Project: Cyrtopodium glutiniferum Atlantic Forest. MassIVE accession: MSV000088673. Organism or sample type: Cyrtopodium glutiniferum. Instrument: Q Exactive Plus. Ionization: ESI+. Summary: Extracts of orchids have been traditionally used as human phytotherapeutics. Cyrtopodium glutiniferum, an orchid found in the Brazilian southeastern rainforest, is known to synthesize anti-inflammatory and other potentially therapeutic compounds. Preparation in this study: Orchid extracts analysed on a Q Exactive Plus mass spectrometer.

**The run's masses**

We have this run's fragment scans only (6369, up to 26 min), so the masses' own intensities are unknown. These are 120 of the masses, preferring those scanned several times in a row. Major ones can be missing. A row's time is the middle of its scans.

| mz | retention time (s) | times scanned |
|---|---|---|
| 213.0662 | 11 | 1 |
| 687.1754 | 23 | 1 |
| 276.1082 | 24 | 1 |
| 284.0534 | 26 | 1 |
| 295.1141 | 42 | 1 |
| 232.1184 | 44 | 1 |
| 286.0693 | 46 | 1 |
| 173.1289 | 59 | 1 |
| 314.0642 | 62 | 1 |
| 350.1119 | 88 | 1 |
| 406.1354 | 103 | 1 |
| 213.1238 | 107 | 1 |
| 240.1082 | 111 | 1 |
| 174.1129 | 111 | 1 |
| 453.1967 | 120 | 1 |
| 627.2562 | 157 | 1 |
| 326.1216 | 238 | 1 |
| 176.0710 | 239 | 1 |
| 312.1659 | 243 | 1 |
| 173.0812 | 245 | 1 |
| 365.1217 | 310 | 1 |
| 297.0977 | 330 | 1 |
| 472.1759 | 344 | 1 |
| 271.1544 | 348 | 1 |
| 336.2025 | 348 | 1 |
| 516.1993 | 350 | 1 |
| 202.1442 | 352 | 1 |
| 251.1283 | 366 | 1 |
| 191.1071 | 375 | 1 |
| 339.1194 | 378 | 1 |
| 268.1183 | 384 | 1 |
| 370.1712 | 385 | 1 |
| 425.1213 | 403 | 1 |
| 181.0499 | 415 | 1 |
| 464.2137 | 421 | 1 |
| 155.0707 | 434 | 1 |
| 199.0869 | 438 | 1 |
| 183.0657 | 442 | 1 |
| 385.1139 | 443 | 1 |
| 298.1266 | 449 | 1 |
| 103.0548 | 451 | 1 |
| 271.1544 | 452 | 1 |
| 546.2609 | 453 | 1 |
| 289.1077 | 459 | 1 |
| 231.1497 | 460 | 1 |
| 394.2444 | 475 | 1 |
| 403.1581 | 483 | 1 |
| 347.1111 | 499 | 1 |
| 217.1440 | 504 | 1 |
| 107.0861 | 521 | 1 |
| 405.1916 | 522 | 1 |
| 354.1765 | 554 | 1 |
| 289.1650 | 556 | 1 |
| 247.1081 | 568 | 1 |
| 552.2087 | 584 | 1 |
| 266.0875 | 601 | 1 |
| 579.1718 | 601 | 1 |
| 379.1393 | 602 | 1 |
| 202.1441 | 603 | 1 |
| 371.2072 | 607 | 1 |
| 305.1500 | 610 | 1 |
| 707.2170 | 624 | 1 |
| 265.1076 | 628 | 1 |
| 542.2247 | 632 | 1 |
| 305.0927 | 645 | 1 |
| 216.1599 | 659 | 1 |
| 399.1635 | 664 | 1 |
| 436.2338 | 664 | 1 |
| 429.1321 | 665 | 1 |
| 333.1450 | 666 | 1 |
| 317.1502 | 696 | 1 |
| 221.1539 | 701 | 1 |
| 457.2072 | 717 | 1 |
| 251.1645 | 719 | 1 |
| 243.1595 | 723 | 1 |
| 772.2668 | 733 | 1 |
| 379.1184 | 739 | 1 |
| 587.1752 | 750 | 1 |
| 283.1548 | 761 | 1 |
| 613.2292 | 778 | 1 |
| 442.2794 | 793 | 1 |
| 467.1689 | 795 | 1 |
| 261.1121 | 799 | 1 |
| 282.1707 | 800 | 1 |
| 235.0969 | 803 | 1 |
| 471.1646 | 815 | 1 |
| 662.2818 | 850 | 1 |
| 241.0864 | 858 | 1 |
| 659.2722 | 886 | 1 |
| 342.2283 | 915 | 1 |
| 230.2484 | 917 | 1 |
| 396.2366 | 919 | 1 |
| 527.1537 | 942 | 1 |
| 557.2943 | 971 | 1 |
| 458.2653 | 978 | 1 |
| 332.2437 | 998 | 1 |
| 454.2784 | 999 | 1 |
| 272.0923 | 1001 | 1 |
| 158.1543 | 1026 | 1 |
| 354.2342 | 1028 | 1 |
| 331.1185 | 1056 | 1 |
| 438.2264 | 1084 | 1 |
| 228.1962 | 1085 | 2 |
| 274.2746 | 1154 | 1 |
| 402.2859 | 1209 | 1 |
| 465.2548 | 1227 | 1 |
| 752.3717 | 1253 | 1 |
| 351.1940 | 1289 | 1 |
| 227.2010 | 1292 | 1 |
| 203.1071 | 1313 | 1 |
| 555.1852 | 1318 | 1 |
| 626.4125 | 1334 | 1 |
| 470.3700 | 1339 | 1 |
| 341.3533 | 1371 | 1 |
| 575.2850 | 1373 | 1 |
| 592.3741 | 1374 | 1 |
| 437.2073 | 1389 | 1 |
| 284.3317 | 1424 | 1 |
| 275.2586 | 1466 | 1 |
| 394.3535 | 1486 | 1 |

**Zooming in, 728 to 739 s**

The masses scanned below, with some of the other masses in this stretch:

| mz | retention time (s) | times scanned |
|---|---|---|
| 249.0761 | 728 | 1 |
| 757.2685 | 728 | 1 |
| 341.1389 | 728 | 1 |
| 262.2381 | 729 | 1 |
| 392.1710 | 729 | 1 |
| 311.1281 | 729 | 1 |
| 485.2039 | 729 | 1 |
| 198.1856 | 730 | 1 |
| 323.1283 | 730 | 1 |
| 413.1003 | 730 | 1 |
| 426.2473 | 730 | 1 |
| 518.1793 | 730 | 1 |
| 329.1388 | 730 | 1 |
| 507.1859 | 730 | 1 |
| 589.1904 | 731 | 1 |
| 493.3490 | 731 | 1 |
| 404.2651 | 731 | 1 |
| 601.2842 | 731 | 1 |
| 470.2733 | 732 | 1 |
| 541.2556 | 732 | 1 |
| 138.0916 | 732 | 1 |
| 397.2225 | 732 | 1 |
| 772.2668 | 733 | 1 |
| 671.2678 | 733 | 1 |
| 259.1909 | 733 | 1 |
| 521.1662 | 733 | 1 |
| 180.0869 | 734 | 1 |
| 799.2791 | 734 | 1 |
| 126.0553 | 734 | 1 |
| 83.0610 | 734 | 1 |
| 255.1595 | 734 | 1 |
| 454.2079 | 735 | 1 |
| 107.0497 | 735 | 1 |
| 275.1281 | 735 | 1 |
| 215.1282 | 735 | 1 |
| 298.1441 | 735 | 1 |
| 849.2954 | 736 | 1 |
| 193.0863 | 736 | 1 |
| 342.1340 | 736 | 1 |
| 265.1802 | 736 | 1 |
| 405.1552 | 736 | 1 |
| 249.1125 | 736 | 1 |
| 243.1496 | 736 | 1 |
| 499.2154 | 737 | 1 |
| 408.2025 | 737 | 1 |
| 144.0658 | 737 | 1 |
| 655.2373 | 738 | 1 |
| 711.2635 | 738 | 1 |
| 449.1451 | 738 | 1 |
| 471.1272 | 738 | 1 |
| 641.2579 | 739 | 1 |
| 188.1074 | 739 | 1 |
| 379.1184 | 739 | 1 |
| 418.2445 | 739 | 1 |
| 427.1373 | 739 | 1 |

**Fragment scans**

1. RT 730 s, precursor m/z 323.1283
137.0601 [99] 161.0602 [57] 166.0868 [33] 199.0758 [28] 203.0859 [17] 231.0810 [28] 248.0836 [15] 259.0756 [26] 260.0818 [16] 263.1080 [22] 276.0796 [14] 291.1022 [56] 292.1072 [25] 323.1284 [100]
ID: Tentative composition C20H19O4+. Confidence 0.88.
Fragment ions: m/z 137.0601 C8H9O2+ | m/z 161.0602 C10H9O2+ | m/z 199.0758 C13H11O2+ | m/z 203.0859 C16H11+ | m/z 231.0810 C17H11O+ (C3H8O3 lost) | m/z 248.0836 C17H12O2+• | m/z 263.1080 C18H15O2+ (C2H4O2 lost) | m/z 276.0796 C18H12O3+• | m/z 291.1022 C19H15O3+ (CH4O lost) | m/z 323.1284 C20H19O4+ (precursor)

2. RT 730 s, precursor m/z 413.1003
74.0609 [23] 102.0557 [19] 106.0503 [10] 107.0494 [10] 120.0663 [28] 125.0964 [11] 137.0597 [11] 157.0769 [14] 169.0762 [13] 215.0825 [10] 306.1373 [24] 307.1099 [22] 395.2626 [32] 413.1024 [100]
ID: Low-mass fragments fit 157.0769 C10H9N2+, 125.0964 C8H13O+, 120.0663 C4H10NO3+, 107.0494 C7H7O+, 106.0503 C3H8NO3+, 102.0557 C4H8NO2+, 74.0609 C3H8NO+. No confident formula. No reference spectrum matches.

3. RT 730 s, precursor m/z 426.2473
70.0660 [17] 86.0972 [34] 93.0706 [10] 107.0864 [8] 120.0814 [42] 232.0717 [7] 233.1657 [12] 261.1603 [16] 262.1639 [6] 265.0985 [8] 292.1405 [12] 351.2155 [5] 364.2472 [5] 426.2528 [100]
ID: Mass differences fit C2H5NO2 to 351.2155. Low-mass fragments fit 120.0814 C8H10N+, 107.0864 C8H11+, 93.0706 C7H9+, 86.0972 C5H12N+. No confident formula. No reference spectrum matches.

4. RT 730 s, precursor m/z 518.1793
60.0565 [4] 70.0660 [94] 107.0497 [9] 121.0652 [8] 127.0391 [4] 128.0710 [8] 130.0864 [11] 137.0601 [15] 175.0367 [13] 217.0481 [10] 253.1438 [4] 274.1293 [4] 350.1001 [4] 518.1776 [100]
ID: Low-mass fragments fit 128.0710 C6H10NO2+, 121.0652 C8H9O+, 107.0497 C7H7O+. No confident formula. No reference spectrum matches.

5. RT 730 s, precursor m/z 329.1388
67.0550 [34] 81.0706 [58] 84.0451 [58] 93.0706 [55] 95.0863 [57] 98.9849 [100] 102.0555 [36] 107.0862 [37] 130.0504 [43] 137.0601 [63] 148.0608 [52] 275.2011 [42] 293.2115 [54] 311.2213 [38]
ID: Tentative composition C19H21O5+. Confidence 0.61.
Fragment ions: m/z 67.0550 C5H7+ | m/z 81.0706 C6H9+ | m/z 93.0706 C7H9+ | m/z 95.0863 C7H11+ | m/z 107.0862 C8H11+ | m/z 137.0601 C8H9O2+

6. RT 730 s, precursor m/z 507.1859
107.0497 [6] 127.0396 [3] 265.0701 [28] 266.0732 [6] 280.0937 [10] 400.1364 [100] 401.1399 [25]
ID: Low-mass fragments fit 107.0497 C7H7O+. Tentative formulas, best first: C24H28N4NaO7+, score 0.13. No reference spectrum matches.

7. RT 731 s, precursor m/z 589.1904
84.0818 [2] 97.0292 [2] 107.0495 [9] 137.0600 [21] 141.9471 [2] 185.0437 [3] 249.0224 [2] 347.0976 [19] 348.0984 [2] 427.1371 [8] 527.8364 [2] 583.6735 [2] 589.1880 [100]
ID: Low-mass fragments fit 107.0495 C7H7O+, 97.0292 C5H5O2+. No confident formula. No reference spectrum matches.

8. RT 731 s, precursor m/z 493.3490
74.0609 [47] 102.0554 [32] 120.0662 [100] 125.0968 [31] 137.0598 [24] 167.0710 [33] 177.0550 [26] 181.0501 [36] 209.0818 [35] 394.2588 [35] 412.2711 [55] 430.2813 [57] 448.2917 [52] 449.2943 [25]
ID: Mass differences fit C2H7N to 448.2917. Low-mass fragments fit 125.0968 C8H13O+, 120.0662 C4H10NO3+, 102.0554 C4H8NO2+. Tentative formulas, best first: C24H49N2O8+, score 0.17. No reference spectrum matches.

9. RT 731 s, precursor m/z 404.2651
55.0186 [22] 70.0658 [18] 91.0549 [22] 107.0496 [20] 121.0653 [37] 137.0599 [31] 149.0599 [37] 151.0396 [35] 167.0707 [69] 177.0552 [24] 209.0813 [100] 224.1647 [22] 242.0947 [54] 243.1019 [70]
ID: Tentative composition C20H38NO7+. Confidence 0.65.
Fragment ions: m/z 55.0186 C3H3O+ | m/z 70.0658 C4H8N+ | m/z 91.0549 C7H7+ | m/z 107.0496 C7H7O+ | m/z 121.0653 C8H9O+ | m/z 137.0599 C8H9O2+ | m/z 149.0599 C9H9O2+ | m/z 151.0396 C8H7O3+ | m/z 167.0707 C9H11O3+ | m/z 177.0552 C10H9O3+ | m/z 209.0813 C11H13O4+ | m/z 224.1647 C13H22NO2+

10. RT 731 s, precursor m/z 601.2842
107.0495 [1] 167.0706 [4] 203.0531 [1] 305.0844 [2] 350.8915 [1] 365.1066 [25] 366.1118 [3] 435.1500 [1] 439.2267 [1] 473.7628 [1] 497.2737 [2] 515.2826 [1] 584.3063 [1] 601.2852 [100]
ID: Likely formula C27H46O13 ([M+Na]+, ion C27H46NaO13+). Confidence 0.95.
Fragment ions: m/z 167.0706 C9H11O3+ | m/z 365.1066 C12H22NaO11+ | m/z 435.1500 C16H28NaO12+ | m/z 497.2737 C24H42NaO9+ | m/z 601.2852 C27H46NaO13+ (precursor)

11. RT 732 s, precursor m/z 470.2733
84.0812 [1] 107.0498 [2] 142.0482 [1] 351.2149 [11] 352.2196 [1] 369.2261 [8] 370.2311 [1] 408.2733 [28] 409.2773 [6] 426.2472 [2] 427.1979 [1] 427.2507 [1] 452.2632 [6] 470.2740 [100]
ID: Likely formula C22H41NO8 ([M+Na]+, ion C22H41NNaO8+). Confidence 0.80.
Ranked candidates for C22H41NO8 [M+Na]+: CC(O)C(NC(=O)CCCCCCCCCCCOC1OC(C)C(O)CC1O)C(=O)O (in silico): 6% | CC(CCCCCCCCCC(=O)NC(C(=O)O)C(C)O)OC1OC(C)C(O)CC1O (in silico): 5% | not listed: 89%
Fragment ions: m/z 107.0498 C7H7O+ | m/z 369.2261 C18H34NaO6+ | m/z 408.2733 C21H39NNaO5+ (CH2O3 lost) | m/z 452.2632 C22H39NNaO7+ (H2O lost) | m/z 470.2740 C22H41NNaO8+ (precursor)

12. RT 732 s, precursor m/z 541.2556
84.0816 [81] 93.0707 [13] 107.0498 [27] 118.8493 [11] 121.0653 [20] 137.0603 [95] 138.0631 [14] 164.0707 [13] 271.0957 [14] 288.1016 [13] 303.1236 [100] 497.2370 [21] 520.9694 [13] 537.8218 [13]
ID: Low-mass fragments fit 121.0653 C8H9O+, 107.0498 C7H7O+, 93.0707 C7H9+, 84.0816 C5H10N+. Tentative formulas, best first: C29H37N2O8+, score 0.42. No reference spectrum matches.

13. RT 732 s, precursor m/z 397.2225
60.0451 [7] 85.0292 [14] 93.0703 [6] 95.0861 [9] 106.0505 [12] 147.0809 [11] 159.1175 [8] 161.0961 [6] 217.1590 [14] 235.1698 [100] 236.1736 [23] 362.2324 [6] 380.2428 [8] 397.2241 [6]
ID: Likely formula C21H32O7 ([M+H]+, ion C21H33O7+). Confidence 0.96. Likely class: Prenol lipids.
Fragment ions: m/z 85.0292 C4H5O2+ | m/z 93.0703 C7H9+ | m/z 95.0861 C7H11+ | m/z 147.0809 C10H11O+ | m/z 159.1175 C12H15+ | m/z 161.0961 C11H13O+ | m/z 217.1590 C15H21O+ | m/z 235.1698 C15H23O2+ | m/z 397.2241 C21H33O7+ (precursor)

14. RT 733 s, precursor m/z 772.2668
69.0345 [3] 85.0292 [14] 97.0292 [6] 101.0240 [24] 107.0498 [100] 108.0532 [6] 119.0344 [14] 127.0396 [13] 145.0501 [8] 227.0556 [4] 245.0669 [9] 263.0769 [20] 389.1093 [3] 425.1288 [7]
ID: Likely formula C34H42O19 ([M+NH4]+, ion C34H46NO19+). Confidence 0.87.
Fragment ions: m/z 85.0292 C4H5O2+ | m/z 97.0292 C5H5O2+ | m/z 101.0240 C4H5O3+ | m/z 107.0498 C7H7O+ | m/z 119.0344 C4H7O4+ | m/z 127.0396 C6H7O3+ | m/z 145.0501 C6H9O4+ | m/z 227.0556 C10H11O6+ | m/z 245.0669 C10H13O7+ | m/z 263.0769 C10H15O8+

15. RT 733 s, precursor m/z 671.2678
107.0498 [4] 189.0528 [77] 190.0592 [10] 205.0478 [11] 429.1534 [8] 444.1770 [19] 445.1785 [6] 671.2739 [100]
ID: Likely formula C33H44O13 ([M+Na]+, ion C33H44NaO13+). Confidence 0.94.
Fragment ions: m/z 107.0498 C7H7O+ | m/z 189.0528 C9H10NaO3+ | m/z 205.0478 C9H10NaO4+ | m/z 429.1534 C21H26NaO8+ | m/z 444.1770 C22H29NaO8+• | m/z 671.2739 C33H44NaO13+ (precursor)

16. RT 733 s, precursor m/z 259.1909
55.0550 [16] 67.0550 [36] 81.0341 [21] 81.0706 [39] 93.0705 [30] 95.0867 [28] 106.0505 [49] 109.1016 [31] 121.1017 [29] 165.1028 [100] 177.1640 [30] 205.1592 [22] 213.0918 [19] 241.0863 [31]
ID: Tentative composition C14H27O4+. Confidence 0.59.
Fragment ions: m/z 55.0550 C4H7+ | m/z 67.0550 C5H7+ | m/z 81.0341 C5H5O+ | m/z 81.0706 C6H9+ | m/z 93.0705 C7H9+ | m/z 95.0867 C7H11+ | m/z 109.1016 C8H13+ | m/z 121.1017 C9H13+ | m/z 177.1640 C13H21+ | m/z 205.1592 C14H21O+ (3 H2O lost)

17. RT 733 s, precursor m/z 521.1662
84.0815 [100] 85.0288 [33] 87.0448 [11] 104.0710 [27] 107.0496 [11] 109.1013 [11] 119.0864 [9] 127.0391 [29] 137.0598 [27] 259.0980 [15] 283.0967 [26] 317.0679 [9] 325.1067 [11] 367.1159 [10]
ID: Low-mass fragments fit 119.0864 C9H11+, 109.1013 C8H13+, 107.0496 C7H7O+, 104.0710 C4H10NO2+, 87.0448 C4H7O2+, 85.0288 C4H5O2+, 84.0815 C5H10N+. No confident formula. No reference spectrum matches.

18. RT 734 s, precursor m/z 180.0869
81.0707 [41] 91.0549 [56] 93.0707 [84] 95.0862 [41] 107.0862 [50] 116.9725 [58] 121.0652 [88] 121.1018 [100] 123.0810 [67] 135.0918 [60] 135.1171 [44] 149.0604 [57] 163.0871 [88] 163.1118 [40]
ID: The ion is C6H14NO5+. This ion alone may not settle the call. Some main peaks are unassigned, so the spectrum may be mixed.

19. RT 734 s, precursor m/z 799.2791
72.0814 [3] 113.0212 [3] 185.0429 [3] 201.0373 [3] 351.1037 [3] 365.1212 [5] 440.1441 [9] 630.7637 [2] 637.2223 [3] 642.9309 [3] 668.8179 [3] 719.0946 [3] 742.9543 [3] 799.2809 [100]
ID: Low-mass fragments fit 72.0814 C4H10N+. No confident formula. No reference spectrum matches.

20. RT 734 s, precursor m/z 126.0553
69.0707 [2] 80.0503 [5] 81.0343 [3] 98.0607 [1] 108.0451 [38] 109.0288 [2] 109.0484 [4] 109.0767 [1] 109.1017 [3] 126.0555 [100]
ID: The ion is C6H8NO2+. Confidence 1.00.
Fragment ions: m/z 80.0503 C5H6N+ (CH2O2 lost) | m/z 81.0343 C5H5O+ (CH3NO lost) | m/z 108.0451 C6H6NO+ (H2O lost) | m/z 109.0288 C6H5O2+ (NH3 lost) | m/z 126.0555 C6H8NO2+ (precursor)

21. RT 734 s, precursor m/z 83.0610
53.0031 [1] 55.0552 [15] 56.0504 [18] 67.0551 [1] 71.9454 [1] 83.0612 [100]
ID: Tentative composition C4H7N2+. Confidence 0.83.
Ranked candidates for C4H6N2 [M+H]+: Fomepizole, Cc1cn[nH]c1: 9% | 4-methylimidazole, Cc1cnc[nH]1: 7% | 1-Methylimidazole, Cn1ccnc1: 5% | 2-Methylimidazole, Cc1ncc[nH]1: 4% | not listed: 75%
Fragment ions: m/z 56.0504 C3H6N+ (HCN lost) | m/z 83.0612 C4H7N2+ (precursor)

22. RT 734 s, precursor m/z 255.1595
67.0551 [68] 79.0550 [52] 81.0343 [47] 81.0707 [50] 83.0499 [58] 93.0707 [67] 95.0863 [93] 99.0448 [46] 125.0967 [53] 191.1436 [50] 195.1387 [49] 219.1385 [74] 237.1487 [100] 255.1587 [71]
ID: Mass differences fit H2O to 237.1487, 2 H2O to 219.1385, C2H4O2 to 195.1387, CH2O2 + H2O to 191.1436. Low-mass fragments fit 125.0967 C8H13O+, 99.0448 C5H7O2+, 95.0863 C7H11+, 93.0707 C7H9+, 83.0499 C5H7O+, 81.0707 C6H9+, 81.0343 C5H5O+, 79.0550 C6H7+. No confident formula. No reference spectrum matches.

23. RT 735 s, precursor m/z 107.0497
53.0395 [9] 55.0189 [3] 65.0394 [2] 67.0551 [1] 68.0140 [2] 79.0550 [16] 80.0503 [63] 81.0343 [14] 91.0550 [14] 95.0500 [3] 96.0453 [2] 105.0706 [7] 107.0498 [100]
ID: The ion is C7H7O+.

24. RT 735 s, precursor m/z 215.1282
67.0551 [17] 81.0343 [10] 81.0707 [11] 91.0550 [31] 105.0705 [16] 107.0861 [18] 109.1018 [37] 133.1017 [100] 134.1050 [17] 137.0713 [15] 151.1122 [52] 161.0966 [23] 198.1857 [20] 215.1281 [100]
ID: A weak lead: FA 11:2;O2, C11H18O4, [M+H]+. Confidence 0.63.
Fragment ions: m/z 67.0551 C5H7+ | m/z 81.0343 C5H5O+ | m/z 81.0707 C6H9+ | m/z 91.0550 C7H7+ | m/z 105.0705 C8H9+ | m/z 107.0861 C8H11+ | m/z 109.1018 C8H13+ | m/z 133.1017 C10H13+ | m/z 151.1122 C10H15O+ (CH2O2 + H2O lost) | m/z 161.0966 C11H13O+ (3 H2O lost) | m/z 215.1281 C11H19O4+ (precursor)

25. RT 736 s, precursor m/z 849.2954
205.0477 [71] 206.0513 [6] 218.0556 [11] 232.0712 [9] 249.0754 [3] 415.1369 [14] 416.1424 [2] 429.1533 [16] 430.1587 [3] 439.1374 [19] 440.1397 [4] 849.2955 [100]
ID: Likely formula C42H50O17 ([M+Na]+, ion C42H50NaO17+). Confidence 0.72.
Fragment ions: m/z 205.0477 C9H10NaO4+ | m/z 218.0556 C10H11NaO4+• | m/z 232.0712 C11H13NaO4+• | m/z 429.1533 C21H26NaO8+ | m/z 849.2955 C42H50NaO17+ (precursor)

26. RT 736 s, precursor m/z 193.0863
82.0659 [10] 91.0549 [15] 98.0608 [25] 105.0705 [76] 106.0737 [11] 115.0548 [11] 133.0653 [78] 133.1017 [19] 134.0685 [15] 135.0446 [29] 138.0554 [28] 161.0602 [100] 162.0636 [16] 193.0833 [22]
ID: The ion is C11H13O3+. Confidence 1.00.
Fragment ions: m/z 91.0549 C7H7+ | m/z 105.0705 C8H9+ (C3H4O3 lost) | m/z 115.0548 C9H7+ (C2H6O3 lost) | m/z 133.0653 C9H9O+ (C2H4O2 lost) | m/z 135.0446 C8H7O2+ (C3H6O lost) | m/z 161.0602 C10H9O2+ (CH4O lost)

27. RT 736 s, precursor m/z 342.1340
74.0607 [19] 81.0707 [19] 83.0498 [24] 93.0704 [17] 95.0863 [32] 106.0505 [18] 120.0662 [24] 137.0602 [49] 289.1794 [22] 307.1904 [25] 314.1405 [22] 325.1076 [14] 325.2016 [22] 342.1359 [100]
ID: Mass differences fit NH3 to 325.1076, CO to 314.1405. Low-mass fragments fit 120.0662 C4H10NO3+, 106.0505 C3H8NO3+, 95.0863 C7H11+, 93.0704 C7H9+, 83.0498 C5H7O+, 81.0707 C6H9+, 74.0607 C3H8NO+. No confident formula. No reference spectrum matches.

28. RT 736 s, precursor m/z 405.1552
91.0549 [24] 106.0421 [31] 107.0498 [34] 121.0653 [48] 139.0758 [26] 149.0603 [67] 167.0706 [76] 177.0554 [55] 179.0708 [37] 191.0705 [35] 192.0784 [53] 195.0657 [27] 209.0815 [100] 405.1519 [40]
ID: Likely formula C21H24O8 ([M+H]+, ion C21H25O8+). Confidence 0.80.
Ranked candidates for C21H24O8 [M+H]+: Nitidanin, COc1cc(C2Oc3cc(C=CCO)cc(OC)c3OC2CO)cc(OC)c1O: 14% | not listed: 86%
Fragment ions: m/z 91.0549 C7H7+ | m/z 106.0421 C7H6O+• | m/z 107.0498 C7H7O+ | m/z 121.0653 C8H9O+ | m/z 139.0758 C8H11O2+ | m/z 149.0603 C9H9O2+ | m/z 167.0706 C9H11O3+ | m/z 177.0554 C10H9O3+ | m/z 179.0708 C10H11O3+ | m/z 191.0705 C11H11O3+ | m/z 192.0784 C11H12O3+• | m/z 195.0657 C10H11O4+ | m/z 209.0815 C11H13O4+ | m/z 405.1519 C21H25O8+ (precursor)

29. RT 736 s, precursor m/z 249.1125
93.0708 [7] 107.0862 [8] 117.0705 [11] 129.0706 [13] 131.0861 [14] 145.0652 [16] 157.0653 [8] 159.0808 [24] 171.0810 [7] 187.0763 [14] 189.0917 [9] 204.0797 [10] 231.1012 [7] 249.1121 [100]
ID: The ion is C14H17O4+. Confidence 1.00.
Fragment ions: m/z 93.0708 C7H9+ | m/z 107.0862 C8H11+ | m/z 117.0705 C9H9+ | m/z 129.0706 C10H9+ | m/z 131.0861 C10H11+ | m/z 145.0652 C10H9O+ | m/z 157.0653 C11H9O+ (C3H8O3 lost) | m/z 159.0808 C11H11O+ (C3H6O3 lost) | m/z 171.0810 C12H11O+ (C2H6O3 lost) | m/z 187.0763 C12H11O2+ (C2H6O2 lost) | m/z 189.0917 C12H13O2+ (C2H4O2 lost) | m/z 204.0797 C12H12O3+• | m/z 249.1121 C14H17O4+ (precursor)

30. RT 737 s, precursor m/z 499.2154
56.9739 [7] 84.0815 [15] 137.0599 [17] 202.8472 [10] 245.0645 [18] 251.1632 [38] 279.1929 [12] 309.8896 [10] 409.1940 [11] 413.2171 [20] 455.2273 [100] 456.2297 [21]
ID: Mass differences fit CO2 to 455.2273, C3H2O3 to 413.2171. Low-mass fragments fit 84.0815 C5H10N+. No confident formula. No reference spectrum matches.

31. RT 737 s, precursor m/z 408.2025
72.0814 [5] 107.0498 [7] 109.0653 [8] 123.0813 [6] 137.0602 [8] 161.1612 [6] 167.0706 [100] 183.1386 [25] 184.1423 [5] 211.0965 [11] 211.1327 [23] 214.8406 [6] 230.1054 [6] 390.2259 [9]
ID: Tentative composition C21H30NO7+. Confidence 0.64.
Fragment ions: m/z 107.0498 C7H7O+ | m/z 109.0653 C7H9O+ | m/z 123.0813 C8H11O+ | m/z 137.0602 C8H9O2+ | m/z 167.0706 C9H11O3+ | m/z 183.1386 C11H19O2+

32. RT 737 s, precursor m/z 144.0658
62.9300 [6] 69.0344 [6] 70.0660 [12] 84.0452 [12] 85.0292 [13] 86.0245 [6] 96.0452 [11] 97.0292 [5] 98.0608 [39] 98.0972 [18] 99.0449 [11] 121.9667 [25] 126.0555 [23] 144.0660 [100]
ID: The ion is C6H10NO3+. Confidence 1.00.
Fragment ions: m/z 69.0344 C4H5O+ (C2H5NO2 lost) | m/z 70.0660 C4H8N+ (C2H2O3 lost) | m/z 84.0452 C4H6NO+ (C2H4O2 lost) | m/z 85.0292 C4H5O2+ (C2H5NO lost) | m/z 86.0245 C3H4NO2+ (C3H6O lost) | m/z 96.0452 C5H6NO+ (CH4O2 lost) | m/z 97.0292 C5H5O2+ (CH5NO lost) | m/z 98.0608 C5H8NO+ (CH2O2 lost) | m/z 99.0449 C5H7O2+ (CH3NO lost) | m/z 126.0555 C6H8NO2+ (H2O lost) | m/z 144.0660 C6H10NO3+ (precursor)

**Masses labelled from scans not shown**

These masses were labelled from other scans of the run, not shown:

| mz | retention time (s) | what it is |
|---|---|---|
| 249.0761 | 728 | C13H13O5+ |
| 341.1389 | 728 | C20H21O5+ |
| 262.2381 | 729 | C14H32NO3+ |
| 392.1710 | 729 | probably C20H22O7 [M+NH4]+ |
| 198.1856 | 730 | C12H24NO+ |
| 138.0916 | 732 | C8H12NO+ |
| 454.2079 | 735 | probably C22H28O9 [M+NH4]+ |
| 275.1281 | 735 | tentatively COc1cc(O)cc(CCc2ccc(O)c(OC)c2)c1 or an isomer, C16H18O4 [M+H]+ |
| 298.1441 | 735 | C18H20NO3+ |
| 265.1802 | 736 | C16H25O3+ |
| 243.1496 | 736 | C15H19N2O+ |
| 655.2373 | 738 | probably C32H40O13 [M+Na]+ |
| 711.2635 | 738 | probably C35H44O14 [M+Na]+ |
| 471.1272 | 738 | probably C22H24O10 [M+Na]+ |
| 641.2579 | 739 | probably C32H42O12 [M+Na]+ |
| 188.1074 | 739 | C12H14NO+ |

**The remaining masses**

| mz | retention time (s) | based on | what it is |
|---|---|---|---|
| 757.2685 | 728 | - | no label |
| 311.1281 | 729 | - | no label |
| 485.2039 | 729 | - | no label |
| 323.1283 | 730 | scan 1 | tentatively C20H19O4+ |
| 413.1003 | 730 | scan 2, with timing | probably [M+K]+ of the molecule that gives 392.1710 (C20H22O7) |
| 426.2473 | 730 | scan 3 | no label |
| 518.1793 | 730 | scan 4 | no label |
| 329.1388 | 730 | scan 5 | tentatively C19H21O5+ |
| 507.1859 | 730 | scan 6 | no label |
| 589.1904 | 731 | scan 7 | no label |
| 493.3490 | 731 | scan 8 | no label |
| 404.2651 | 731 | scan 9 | tentatively C20H38NO7+ |
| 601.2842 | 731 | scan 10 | probably C27H46O13 [M+Na]+ |
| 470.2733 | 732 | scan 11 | probably C22H41NO8 [M+Na]+ |
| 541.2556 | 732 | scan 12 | no label |
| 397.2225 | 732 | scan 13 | probably C21H32O7 [M+H]+ |
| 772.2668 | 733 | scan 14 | probably C34H42O19 [M+NH4]+ |
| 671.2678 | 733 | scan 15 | probably C33H44O13 [M+Na]+ |
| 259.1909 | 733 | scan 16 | tentatively C14H27O4+ |
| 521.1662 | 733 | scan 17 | no label |
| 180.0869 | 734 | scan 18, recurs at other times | probably C6H14NO5+ (the spectrum may be mixed) (perhaps background, or a peak's tail) |
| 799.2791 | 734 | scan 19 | no label |
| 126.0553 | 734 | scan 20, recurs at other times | C6H8NO2+ (perhaps background, or a peak's tail) |
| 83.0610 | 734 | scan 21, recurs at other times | tentatively C4H7N2+ (perhaps background, or a peak's tail) |
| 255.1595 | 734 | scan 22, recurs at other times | no label (perhaps background, or a peak's tail) |
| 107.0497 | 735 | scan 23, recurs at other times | probably C7H7O+ (perhaps background, or a peak's tail) |
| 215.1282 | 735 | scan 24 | tentatively FA 11:2;O2, C11H18O4 [M+H]+ |
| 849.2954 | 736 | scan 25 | probably C42H50O17 [M+Na]+ |
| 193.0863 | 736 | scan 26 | C11H13O3+ |
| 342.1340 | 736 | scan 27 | no label |
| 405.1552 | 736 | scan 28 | probably C21H24O8 [M+H]+ |
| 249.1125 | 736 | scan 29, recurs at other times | C14H17O4+ (perhaps background, or a peak's tail) |
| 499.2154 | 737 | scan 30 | no label |
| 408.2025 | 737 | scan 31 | tentatively C21H30NO7+ |
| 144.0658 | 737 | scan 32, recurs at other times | C6H10NO3+ (perhaps background, or a peak's tail) |
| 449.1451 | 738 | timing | probably [M+H]+ of the molecule that gives 471.1272 (C22H24O10) |
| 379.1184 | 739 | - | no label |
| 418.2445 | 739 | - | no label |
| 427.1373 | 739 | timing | probably [M+Na]+ of the molecule that gives 405.1552 (C21H24O8) |

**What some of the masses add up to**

- At 729 s, 2 masses probably come from one molecule, C20H22O7: 392.1710 [M+NH4]+ and 413.1003 [M+K]+.
- At 736 s, 2 masses probably come from one molecule, C21H24O8: 405.1552 [M+H]+ and 427.1373 [M+Na]+.
- At 738 s, 2 masses probably come from one molecule, C22H24O10: 471.1272 [M+Na]+ and 449.1451 [M+H]+.